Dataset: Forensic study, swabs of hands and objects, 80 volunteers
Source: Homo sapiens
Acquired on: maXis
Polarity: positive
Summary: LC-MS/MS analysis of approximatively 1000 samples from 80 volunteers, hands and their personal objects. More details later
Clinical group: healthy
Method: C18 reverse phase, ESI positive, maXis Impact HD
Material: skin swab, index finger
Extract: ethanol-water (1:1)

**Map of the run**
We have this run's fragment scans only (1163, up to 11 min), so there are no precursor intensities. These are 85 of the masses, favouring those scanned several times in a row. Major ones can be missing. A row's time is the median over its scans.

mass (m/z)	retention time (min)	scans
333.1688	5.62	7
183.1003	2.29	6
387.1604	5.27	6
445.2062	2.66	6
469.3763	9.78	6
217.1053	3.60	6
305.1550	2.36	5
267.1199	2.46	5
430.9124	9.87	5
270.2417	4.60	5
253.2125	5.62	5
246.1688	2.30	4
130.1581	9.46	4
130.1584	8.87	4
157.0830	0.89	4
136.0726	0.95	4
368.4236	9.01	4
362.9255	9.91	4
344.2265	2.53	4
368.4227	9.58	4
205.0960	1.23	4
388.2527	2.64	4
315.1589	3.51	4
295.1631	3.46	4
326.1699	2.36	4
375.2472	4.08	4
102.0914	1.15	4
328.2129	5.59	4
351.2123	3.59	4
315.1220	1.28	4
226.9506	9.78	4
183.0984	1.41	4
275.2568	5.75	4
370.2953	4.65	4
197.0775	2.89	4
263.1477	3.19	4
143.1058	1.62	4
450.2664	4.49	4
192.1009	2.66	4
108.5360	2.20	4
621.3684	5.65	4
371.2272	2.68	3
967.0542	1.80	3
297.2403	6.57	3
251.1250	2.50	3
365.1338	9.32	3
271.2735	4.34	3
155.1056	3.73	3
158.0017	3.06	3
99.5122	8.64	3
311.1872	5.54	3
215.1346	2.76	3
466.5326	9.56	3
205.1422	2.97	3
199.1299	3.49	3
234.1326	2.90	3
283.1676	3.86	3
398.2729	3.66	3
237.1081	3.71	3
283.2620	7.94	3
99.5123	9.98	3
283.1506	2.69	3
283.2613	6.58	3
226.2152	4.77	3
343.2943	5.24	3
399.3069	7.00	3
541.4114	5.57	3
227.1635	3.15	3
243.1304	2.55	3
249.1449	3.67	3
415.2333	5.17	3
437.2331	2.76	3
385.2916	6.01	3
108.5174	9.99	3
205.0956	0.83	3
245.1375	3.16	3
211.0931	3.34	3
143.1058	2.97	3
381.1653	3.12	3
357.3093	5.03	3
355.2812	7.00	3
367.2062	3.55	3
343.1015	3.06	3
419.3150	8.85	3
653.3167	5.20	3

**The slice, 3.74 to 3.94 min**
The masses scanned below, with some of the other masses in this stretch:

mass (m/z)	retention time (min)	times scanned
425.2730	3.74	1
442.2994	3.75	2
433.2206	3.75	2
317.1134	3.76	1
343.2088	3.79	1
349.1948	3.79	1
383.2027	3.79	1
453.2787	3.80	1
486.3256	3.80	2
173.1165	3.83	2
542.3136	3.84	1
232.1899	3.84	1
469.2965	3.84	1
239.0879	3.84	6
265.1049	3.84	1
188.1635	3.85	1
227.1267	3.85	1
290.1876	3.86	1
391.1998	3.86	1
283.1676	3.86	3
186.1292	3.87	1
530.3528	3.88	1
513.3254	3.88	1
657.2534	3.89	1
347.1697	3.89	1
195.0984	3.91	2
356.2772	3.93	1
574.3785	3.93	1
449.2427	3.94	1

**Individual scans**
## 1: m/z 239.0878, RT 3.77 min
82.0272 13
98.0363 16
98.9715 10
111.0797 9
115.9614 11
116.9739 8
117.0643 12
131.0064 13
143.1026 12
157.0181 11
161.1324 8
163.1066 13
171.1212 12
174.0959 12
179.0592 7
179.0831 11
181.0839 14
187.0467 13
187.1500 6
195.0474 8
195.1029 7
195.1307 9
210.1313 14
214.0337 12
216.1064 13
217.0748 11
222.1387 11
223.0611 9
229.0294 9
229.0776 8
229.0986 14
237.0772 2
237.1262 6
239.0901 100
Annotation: Tentative composition C10H16NaO5+. This ion alone may not settle the call. Much of the strong signal is not assigned to this ion.

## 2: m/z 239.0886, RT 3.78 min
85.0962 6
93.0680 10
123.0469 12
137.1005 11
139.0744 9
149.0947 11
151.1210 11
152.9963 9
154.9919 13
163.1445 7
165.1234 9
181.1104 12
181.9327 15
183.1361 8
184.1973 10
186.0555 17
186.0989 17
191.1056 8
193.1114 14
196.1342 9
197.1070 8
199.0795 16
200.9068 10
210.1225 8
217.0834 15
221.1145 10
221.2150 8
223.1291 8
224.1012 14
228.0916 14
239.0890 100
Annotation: Tentative composition C10H16NaO5+. This ion alone may not settle the call. Much of the strong signal is not assigned to this ion.

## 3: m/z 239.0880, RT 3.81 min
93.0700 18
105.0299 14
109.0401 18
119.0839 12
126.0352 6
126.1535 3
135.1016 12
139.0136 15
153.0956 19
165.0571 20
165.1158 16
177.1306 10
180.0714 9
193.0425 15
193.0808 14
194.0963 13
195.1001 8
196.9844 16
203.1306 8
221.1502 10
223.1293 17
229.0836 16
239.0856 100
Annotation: Small ions: 135.1016 C6H15O3+, 93.0700 C7H9+. Formula: undetermined. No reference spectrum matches.

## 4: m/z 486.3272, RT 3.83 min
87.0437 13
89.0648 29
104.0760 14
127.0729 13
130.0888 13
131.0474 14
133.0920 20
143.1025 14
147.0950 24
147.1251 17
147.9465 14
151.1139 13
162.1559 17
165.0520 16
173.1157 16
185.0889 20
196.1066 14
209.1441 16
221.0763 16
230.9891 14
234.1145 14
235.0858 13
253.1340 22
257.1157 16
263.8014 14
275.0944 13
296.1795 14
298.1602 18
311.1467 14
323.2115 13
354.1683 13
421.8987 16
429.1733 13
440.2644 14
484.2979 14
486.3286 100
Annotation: Tentative composition C22H48NO10+. This ion alone may not settle the call. Much of the strong signal is not assigned to this ion.

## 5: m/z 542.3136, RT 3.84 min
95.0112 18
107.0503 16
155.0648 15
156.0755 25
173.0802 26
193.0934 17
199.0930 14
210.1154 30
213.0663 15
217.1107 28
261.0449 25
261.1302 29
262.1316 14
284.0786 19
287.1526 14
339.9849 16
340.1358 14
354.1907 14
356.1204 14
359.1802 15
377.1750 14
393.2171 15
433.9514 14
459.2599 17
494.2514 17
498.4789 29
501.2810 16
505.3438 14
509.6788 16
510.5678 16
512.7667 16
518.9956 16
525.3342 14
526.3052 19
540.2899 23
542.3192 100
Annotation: Tentative composition C24H48NO12+. This scan alone may not settle the call. Much of the strong signal is not assigned to this ion.

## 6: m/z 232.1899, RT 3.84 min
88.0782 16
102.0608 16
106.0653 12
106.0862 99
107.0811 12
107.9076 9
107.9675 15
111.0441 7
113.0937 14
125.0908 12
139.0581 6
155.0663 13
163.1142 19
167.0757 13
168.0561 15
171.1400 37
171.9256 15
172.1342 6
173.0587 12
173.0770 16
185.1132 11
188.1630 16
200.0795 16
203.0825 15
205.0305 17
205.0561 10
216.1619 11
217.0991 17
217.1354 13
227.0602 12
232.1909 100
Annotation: Tentative composition C12H26NO3+. Much of the strong signal is not assigned to this ion.

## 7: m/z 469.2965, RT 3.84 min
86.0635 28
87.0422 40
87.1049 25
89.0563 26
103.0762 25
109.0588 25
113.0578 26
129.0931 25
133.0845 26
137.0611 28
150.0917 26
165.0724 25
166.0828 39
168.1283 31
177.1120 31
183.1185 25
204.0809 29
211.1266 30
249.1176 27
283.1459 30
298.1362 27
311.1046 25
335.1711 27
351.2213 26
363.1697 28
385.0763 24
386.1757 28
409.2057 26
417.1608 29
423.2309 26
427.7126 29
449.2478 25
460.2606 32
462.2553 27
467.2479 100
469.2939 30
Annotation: Tentative composition C22H45O10+. This scan alone may not settle the call. Much of the strong signal is not assigned to this ion.

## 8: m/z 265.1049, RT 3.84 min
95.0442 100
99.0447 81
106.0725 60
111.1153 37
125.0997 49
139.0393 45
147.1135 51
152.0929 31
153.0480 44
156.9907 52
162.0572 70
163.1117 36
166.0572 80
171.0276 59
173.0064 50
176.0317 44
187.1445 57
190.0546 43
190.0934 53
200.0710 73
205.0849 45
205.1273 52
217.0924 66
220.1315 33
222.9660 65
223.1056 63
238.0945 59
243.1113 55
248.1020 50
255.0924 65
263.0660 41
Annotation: Tentative composition C14H17O5+. This scan alone may not settle the call. Much of the strong signal is not assigned to this ion.

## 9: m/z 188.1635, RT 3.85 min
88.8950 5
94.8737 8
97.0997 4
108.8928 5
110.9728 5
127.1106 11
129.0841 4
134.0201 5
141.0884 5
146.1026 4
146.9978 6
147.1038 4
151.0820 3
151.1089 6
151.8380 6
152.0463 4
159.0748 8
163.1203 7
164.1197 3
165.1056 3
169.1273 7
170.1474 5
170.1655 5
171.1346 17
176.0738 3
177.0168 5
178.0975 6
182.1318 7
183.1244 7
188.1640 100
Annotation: Tentative composition C10H22NO2+.

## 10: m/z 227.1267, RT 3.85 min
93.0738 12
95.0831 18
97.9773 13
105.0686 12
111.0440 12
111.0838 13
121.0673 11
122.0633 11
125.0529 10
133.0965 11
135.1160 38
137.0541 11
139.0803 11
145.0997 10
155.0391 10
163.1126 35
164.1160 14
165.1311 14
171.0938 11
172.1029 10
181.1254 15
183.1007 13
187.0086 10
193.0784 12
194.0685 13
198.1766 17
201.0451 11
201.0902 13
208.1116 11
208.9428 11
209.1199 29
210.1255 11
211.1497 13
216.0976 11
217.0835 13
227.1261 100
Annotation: Ion formula C12H19O4+; adduct and structure open. Much of the strong signal is not assigned to this ion.

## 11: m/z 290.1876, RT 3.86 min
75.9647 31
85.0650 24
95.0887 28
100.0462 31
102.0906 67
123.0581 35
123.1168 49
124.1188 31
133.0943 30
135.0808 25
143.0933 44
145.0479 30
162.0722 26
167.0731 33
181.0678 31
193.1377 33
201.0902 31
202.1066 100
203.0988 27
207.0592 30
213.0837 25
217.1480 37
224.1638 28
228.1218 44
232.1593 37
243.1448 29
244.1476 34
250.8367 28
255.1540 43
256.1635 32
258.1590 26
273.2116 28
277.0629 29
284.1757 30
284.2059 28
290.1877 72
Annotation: Small ions: 135.0808 C9H11O+, 123.1168 C9H15+, 85.0650 C5H9O+. Formula: undetermined. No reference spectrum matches.

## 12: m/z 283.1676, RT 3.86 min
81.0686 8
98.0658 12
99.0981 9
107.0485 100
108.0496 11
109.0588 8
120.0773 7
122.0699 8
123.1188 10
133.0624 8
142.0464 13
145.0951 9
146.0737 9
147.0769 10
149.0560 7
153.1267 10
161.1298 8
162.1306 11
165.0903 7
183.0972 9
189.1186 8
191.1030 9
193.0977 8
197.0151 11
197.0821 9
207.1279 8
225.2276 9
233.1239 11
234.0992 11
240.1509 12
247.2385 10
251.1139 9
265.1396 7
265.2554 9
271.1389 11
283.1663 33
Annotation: Tentative composition C19H23O2+. This scan alone may not settle the call.
Peak formulas, by exact mass: 283.1663: C19H23O2+ precursor | 240.1509: C17H20O+• | 165.0903: C10H13O2+ | 153.1267: C10H17O+ | 107.0485: C7H7O+ | 81.0686: C6H9+

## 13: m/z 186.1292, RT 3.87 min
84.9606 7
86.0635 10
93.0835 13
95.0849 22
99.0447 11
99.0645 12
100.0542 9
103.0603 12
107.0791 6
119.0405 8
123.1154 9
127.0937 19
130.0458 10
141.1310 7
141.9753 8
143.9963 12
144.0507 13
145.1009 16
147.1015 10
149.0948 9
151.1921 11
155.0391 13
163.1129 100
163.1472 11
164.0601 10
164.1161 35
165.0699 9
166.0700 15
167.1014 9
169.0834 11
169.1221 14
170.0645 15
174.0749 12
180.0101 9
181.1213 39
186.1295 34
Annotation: Small ions: 145.1009 C11H13+, 95.0849 C7H11+. Formula: undetermined. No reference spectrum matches.

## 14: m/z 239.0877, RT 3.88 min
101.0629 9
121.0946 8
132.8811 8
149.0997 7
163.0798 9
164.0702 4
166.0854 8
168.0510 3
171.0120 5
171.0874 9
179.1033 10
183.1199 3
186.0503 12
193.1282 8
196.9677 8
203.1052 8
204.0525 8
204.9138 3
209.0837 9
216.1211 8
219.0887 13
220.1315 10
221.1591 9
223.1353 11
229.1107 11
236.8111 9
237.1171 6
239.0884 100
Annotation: Tentative composition C10H16NaO5+. This ion alone may not settle the call.

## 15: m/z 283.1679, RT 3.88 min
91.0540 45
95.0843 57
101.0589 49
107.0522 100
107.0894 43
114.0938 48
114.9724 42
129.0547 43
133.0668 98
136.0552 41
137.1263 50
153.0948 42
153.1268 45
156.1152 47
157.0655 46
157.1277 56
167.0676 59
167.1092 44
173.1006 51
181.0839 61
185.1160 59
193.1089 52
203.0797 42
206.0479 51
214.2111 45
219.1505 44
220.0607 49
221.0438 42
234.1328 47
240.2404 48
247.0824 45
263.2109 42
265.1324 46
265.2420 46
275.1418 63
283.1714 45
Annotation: Tentative composition C19H23O2+. This scan alone may not settle the call. Much of the strong signal is not assigned to this ion.

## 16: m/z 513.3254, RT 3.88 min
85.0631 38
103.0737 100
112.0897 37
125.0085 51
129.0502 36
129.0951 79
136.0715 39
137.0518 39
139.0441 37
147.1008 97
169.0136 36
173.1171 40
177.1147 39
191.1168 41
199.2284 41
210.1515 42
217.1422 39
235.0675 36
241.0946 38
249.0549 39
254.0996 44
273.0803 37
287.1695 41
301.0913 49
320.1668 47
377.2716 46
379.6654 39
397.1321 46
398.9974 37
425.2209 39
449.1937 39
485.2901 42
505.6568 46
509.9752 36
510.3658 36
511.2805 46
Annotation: Tentative composition C24H49O11+. Much of the strong signal is not assigned to this ion.

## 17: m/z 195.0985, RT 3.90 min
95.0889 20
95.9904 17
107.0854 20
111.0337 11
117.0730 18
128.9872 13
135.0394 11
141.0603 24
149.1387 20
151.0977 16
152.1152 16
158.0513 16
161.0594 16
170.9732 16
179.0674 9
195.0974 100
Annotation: Ion formula C9H16NaO3+; adduct and structure open. This ion alone may not settle the call.

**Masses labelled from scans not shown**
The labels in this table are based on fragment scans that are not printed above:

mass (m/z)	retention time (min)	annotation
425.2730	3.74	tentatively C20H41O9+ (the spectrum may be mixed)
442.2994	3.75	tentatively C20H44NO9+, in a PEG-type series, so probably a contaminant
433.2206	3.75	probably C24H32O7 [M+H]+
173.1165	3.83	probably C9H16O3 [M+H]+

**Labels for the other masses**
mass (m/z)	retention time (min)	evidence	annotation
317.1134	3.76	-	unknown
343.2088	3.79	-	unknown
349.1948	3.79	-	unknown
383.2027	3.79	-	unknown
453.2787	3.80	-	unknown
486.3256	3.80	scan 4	tentatively C22H48NO10+ (the spectrum may be mixed), in a PEG-type series, so probably a contaminant
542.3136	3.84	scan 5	tentatively C24H48NO12+ (the spectrum may be mixed)
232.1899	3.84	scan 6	tentatively C12H26NO3+ (the spectrum may be mixed)
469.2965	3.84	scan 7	tentatively C22H45O10+ (the spectrum may be mixed)
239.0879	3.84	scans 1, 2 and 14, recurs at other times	tentatively C10H16NaO5+ (the spectrum may be mixed) (perhaps background, or a peak's tail)
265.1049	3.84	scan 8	tentatively C14H17O5+ (the spectrum may be mixed)
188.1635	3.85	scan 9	tentatively C10H22NO2+
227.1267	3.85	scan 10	probably C12H19O4+ (the spectrum may be mixed)
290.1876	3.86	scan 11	unknown
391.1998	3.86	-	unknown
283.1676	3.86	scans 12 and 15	tentatively C19H23O2+
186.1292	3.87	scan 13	unknown
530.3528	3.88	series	probably a PEG-type polymer or detergent, in a series 44.026 Da apart in neutral mass
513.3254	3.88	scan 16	tentatively C24H49O11+ (the spectrum may be mixed)
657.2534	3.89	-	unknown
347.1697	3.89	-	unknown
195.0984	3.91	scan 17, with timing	probably [M+Na]+ of the molecule that gives 173.1165 (C9H16O3)
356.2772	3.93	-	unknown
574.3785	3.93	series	probably a PEG-type polymer or detergent, in a series 44.026 Da apart in neutral mass
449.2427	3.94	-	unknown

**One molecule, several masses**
- At 3.83 min, 2 masses probably come from one molecule, C9H16O3: 173.1165 [M+H]+ and 195.0984 [M+Na]+.